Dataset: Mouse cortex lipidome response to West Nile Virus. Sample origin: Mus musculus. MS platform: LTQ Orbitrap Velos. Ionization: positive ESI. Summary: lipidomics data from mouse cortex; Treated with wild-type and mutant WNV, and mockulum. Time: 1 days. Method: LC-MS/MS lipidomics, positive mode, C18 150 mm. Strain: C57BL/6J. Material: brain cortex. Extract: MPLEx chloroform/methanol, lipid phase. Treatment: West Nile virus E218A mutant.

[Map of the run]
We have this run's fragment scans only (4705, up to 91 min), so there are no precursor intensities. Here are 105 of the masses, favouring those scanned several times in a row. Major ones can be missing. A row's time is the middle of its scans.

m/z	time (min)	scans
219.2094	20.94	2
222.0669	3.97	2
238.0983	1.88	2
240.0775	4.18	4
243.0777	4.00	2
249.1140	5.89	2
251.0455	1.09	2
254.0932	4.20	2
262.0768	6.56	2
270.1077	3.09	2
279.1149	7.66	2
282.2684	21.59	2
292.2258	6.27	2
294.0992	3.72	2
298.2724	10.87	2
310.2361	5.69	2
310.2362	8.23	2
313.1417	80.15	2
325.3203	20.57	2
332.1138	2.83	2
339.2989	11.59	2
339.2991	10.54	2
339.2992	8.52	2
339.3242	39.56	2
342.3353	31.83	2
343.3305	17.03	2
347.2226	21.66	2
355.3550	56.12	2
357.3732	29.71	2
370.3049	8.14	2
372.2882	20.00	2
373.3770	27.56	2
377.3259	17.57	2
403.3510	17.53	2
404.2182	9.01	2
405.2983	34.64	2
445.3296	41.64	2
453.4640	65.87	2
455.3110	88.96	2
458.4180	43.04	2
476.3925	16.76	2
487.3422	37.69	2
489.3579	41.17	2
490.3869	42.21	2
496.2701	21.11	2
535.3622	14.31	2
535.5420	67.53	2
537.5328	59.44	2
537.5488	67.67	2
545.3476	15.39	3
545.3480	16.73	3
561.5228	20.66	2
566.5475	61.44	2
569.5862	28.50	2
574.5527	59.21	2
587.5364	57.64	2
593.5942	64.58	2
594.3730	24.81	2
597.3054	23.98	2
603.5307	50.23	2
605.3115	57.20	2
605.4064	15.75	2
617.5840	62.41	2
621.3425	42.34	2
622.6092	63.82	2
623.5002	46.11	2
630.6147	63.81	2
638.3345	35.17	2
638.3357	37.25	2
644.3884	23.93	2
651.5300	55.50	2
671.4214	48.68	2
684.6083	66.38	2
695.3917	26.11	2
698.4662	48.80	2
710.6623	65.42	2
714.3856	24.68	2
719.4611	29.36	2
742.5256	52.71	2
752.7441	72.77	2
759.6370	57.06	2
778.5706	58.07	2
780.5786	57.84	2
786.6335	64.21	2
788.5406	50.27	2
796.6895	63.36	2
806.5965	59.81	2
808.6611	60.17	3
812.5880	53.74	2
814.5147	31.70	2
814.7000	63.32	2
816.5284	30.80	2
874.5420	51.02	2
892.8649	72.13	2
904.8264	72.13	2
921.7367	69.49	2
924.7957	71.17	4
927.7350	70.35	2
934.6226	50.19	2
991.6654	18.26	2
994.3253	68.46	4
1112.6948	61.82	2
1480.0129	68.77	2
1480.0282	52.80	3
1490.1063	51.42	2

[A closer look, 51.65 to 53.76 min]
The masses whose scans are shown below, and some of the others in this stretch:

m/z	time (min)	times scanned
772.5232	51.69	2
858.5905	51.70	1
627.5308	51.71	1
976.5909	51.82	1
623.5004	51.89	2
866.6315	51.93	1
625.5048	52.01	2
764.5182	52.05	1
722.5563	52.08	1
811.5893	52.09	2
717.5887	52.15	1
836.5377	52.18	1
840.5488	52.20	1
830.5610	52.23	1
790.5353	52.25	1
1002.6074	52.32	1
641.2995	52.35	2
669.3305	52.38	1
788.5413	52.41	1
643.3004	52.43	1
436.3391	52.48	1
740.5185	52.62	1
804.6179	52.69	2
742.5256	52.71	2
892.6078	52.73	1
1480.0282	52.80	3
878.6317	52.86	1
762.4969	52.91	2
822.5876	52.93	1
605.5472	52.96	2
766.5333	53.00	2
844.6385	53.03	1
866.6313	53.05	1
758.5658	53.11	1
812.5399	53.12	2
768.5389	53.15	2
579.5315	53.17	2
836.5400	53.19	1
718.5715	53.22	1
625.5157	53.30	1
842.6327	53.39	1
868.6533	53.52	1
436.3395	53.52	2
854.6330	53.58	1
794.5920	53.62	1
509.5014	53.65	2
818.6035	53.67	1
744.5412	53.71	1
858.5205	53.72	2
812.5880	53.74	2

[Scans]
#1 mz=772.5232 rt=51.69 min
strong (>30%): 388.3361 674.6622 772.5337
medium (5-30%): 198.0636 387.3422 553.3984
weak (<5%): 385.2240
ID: Ion formula C45H75NO7P+; adduct and structure open. A better scan would help confirm this.

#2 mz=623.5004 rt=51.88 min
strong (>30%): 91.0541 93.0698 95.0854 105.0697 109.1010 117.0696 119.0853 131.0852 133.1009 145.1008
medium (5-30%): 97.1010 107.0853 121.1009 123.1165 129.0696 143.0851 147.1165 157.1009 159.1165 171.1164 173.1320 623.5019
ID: Likely formula C41H68O5 ([M+H-H2O]+, ion C41H67O4+). Likely class: Glycerolipids.
Annotated peaks:
- 623.5019 precursor
- 173.1320 C13H17+
- 171.1164 C13H15+
- 159.1165 C12H15+
- 157.1009 C12H13+
- 147.1165 C11H15+
- 145.1008 C11H13+
- 143.0851 C11H11+
- 133.1009 C10H13+
- 131.0852 C10H11+
- 129.0696 C10H9+
- 123.1165 C9H15+
- 121.1009 C9H13+
- 119.0853 C9H11+
- 117.0696 C9H9+
- 109.1010 C8H13+
- 107.0853 C8H11+
- 105.0697 C8H9+
- 97.1010 C7H13+
- 95.0854 C7H11+
- 93.0698 C7H9+
- 91.0541 C7H7+

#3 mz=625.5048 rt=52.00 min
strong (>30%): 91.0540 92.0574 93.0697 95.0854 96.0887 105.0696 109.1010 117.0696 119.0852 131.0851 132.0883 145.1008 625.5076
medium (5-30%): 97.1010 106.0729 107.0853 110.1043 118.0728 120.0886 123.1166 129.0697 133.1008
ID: Small ions: 145.1008 C11H13+, 133.1008 C10H13+, 131.0851 C10H11+, 129.0697 C10H9+, 123.1166 C9H15+, 119.0852 C9H11+, 117.0696 C9H9+, 109.1010 C8H13+, 107.0853 C8H11+, 105.0696 C8H9+, 97.1010 C7H13+, 95.0854 C7H11+, 93.0697 C7H9+, 91.0540 C7H7+. Often a marker: 91.0540 (benzyl or tropylium); isomers are possible.

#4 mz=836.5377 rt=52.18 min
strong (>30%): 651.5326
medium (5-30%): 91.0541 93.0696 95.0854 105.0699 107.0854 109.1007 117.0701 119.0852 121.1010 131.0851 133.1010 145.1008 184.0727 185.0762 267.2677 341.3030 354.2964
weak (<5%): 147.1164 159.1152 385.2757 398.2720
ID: PS 40:6, C46H78NO10P, [M+H]+; phosphatidylserine by its class-specific fragments.
Annotated peaks:
- 341.3030 C21H41O3+
- 267.2677 C18H35O+
- 145.1008 C11H13+
- 133.1010 C10H13+
- 131.0851 C10H11+
- 121.1010 C9H13+
- 119.0852 C9H11+
- 117.0701 C9H9+
- 109.1007 C8H13+
- 107.0854 C8H11+
- 105.0699 C8H9+
- 95.0854 C7H11+
- 93.0696 C7H9+
- 91.0541 C7H7+

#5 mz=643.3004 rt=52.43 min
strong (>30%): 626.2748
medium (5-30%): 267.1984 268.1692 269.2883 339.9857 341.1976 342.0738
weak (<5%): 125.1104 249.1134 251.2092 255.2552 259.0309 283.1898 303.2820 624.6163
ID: Neutral losses: NH3 to 626.2748. Formula candidates: C28H48N2NaO13+, score 0.23.

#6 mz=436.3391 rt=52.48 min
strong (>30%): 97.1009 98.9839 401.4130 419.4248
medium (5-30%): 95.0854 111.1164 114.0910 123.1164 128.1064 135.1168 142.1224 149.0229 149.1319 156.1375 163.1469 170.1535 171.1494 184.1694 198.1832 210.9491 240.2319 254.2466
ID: Small ions: 171.1494 C9H19N2O+, 170.1535 C10H20NO+, 149.1319 C11H17+, 142.1224 C8H16NO+, 135.1168 C10H15+, 123.1164 C9H15+, 114.0910 C6H12NO+, 111.1164 C8H15+, 97.1009 C7H13+, 95.0854 C7H11+.

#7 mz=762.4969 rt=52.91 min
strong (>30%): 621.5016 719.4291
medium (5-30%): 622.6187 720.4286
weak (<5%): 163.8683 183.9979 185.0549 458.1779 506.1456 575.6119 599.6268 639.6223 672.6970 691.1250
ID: Ion formula C41H74NNaO8P+; adduct and structure open. A better scan would help confirm this. Some main peaks are unassigned, so the spectrum may be mixed.

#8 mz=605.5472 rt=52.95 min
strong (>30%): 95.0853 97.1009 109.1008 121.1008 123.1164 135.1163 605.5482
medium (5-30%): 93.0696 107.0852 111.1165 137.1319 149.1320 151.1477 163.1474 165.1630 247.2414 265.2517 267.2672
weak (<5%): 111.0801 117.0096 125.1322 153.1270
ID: Likely formula C39H74O5 ([M+H-H2O]+, ion C39H73O4+).
Annotated peaks:
- 605.5482 precursor
- 267.2672 C18H35O+
- 265.2517 C18H33O+
- 247.2414 C18H31+
- 165.1630 C12H21+
- 163.1474 C12H19+
- 151.1477 C11H19+
- 149.1320 C11H17+
- 137.1319 C10H17+
- 135.1163 C10H15+
- 125.1322 C9H17+
- 123.1164 C9H15+
- 121.1008 C9H13+
- 111.1165 C8H15+
- 109.1008 C8H13+
- 107.0852 C8H11+
- 97.1009 C7H13+
- 95.0853 C7H11+
- 93.0696 C7H9+

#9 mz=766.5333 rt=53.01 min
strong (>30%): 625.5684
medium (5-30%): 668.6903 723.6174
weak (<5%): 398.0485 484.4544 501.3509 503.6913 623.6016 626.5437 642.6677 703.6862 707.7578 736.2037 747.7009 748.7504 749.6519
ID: Likely formula C43H76NO8P ([M+H]+, ion C43H77NO8P+). Likely class: Glycerophospholipids. A better scan would help confirm this.

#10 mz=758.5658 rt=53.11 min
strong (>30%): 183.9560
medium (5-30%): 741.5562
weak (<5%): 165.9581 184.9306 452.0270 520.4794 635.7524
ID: Ion formula probably C42H81NO8P+. A better scan would help confirm this.

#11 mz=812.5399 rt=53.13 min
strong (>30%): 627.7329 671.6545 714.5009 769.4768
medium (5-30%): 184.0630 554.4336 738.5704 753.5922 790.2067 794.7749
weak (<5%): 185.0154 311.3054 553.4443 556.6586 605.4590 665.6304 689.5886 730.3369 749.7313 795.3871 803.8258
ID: Ion formula C44H79NO10P+; adduct and structure open. A better scan would help confirm this. Some main peaks are unassigned, so the spectrum may be mixed.

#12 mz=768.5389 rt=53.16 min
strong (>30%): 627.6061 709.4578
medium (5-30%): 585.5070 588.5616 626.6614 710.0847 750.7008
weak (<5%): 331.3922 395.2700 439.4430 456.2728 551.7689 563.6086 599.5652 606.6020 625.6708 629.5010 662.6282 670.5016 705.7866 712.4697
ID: Ion formula probably C43H77NO8P+. What was isolated is the M+2 isotope of that ion.

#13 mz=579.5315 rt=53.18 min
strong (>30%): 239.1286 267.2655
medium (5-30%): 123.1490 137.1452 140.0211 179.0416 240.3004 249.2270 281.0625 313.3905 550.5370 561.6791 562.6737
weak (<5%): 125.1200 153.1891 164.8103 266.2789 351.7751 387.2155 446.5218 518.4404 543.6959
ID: Ion formula C37H71O4+; adduct and structure open. A better scan would help confirm this.

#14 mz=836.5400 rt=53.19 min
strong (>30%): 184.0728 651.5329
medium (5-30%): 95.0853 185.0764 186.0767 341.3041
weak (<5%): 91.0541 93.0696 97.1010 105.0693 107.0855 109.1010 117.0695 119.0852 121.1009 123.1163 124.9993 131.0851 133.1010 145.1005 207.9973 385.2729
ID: PS 40:6, C46H78NO10P, [M+H]+; phosphatidylserine by its class-specific fragments. Only the total of carbons and double bonds is known.
Annotated peaks:
- 341.3041 C21H41O3+
- 131.0851 C10H11+
- 109.1010 C8H13+
- 95.0853 C7H11+
- 91.0541 C7H7+

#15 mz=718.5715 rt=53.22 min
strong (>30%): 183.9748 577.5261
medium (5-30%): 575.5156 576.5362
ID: Ion formula probably C40H81NO7P+. A better scan would help confirm this. Some main peaks are unassigned, so the spectrum may be mixed.

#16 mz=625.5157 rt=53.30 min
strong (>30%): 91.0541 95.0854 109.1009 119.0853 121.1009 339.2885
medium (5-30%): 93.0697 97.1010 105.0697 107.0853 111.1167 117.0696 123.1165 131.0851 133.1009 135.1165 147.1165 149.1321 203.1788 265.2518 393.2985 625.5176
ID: Likely formula C41H70O5 ([M+H-H2O]+, ion C41H69O4+). Likely class: Glycerolipids.
Annotated peaks:
- 625.5176 precursor
- 393.2985 C24H41O4+
- 339.2885 C21H39O3+
- 265.2518 C18H33O+
- 203.1788 C15H23+
- 149.1321 C11H17+
- 147.1165 C11H15+
- 135.1165 C10H15+
- 133.1009 C10H13+
- 131.0851 C10H11+
- 123.1165 C9H15+
- 121.1009 C9H13+
- 119.0853 C9H11+
- 117.0696 C9H9+
- 111.1167 C8H15+
- 109.1009 C8H13+
- 107.0853 C8H11+
- 105.0697 C8H9+
- 97.1010 C7H13+
- 95.0854 C7H11+
- 93.0697 C7H9+
- 91.0541 C7H7+

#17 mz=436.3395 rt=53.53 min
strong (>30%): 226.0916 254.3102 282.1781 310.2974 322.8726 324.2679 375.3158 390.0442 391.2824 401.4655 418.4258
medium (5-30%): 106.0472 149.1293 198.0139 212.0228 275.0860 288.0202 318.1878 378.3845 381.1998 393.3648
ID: Ion formula probably C26H46NO4+. Some main peaks are unassigned, so the spectrum may be mixed.

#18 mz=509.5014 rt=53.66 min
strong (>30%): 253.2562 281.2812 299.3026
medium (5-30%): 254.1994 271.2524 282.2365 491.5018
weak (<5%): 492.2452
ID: Ion formula C32H65N2O2+; adduct and structure open. A better scan would help confirm this. Some main peaks are unassigned, so the spectrum may be mixed.

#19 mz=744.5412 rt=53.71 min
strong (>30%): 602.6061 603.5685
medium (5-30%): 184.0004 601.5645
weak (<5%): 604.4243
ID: Ion formula probably C41H77NO8P+. What was isolated is the M+2 isotope of that ion.

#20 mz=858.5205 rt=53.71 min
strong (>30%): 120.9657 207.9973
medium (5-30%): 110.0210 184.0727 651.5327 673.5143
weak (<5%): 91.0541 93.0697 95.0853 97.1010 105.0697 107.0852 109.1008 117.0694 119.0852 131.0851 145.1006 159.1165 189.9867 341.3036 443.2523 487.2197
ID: Likely formula C46H78NO10P ([M+Na]+, ion C46H78NNaO10P+). Likely class: Glycerophospholipids.
Annotated peaks:
- 207.9973 C3H8NNaO6P+
- 110.0210 C3H5NNaO2+
- 95.0853 C7H11+

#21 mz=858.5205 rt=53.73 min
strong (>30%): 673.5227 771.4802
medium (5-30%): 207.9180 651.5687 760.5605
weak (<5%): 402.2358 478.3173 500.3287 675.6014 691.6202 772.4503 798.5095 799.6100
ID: Ion formula C46H78NNaO10P+; adduct and structure open. A better scan would help confirm this.

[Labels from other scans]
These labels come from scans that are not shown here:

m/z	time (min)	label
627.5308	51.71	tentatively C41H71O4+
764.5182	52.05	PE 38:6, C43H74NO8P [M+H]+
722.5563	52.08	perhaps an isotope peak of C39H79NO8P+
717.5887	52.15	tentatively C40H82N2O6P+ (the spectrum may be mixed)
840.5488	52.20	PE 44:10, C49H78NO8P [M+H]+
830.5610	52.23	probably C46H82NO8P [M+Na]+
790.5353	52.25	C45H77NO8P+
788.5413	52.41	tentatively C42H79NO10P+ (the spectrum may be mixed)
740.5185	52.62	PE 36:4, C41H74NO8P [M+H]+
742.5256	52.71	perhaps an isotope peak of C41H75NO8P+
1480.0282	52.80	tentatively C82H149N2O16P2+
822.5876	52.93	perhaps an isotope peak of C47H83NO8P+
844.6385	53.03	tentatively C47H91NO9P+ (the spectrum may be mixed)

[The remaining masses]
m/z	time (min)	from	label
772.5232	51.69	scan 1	probably C45H75NO7P+
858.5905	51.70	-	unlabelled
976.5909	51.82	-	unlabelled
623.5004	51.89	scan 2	probably C41H68O5 [M+H-H2O]+
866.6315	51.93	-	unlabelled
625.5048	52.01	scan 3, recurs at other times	unlabelled (perhaps background, or a peak's tail)
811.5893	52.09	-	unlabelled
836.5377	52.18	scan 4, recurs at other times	PS 40:6, C46H78NO10P [M+H]+ (perhaps background, or a peak's tail)
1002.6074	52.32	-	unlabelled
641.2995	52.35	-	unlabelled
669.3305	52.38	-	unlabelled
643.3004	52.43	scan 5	unlabelled
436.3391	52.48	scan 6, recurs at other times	unlabelled (perhaps background, or a peak's tail)
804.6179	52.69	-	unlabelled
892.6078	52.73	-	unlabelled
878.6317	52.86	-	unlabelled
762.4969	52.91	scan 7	probably C41H74NNaO8P+ (the spectrum may be mixed)
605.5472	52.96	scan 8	probably C39H74O5 [M+H-H2O]+
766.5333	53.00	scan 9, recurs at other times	probably C43H76NO8P [M+H]+ (perhaps background, or a peak's tail)
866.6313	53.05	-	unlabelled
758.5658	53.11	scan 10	tentatively C42H81NO8P+
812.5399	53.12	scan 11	probably C44H79NO10P+ (the spectrum may be mixed)
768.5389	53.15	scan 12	perhaps an isotope peak of C43H77NO8P+
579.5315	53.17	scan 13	probably C37H71O4+
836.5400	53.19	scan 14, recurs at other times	PS 40:6, C46H78NO10P [M+H]+ (perhaps background, or a peak's tail)
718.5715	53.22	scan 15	tentatively C40H81NO7P+ (the spectrum may be mixed)
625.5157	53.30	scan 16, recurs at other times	probably C41H70O5 [M+H-H2O]+ (perhaps background, or a peak's tail)
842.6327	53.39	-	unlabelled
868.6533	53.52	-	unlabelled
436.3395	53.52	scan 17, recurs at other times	tentatively C26H46NO4+ (the spectrum may be mixed) (perhaps background, or a peak's tail)
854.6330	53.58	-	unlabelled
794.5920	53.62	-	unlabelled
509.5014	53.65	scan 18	probably C32H65N2O2+ (the spectrum may be mixed)
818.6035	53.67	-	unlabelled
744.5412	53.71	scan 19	perhaps an isotope peak of C41H77NO8P+
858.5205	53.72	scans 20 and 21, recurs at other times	probably C46H78NO10P [M+Na]+ (perhaps background, or a peak's tail)
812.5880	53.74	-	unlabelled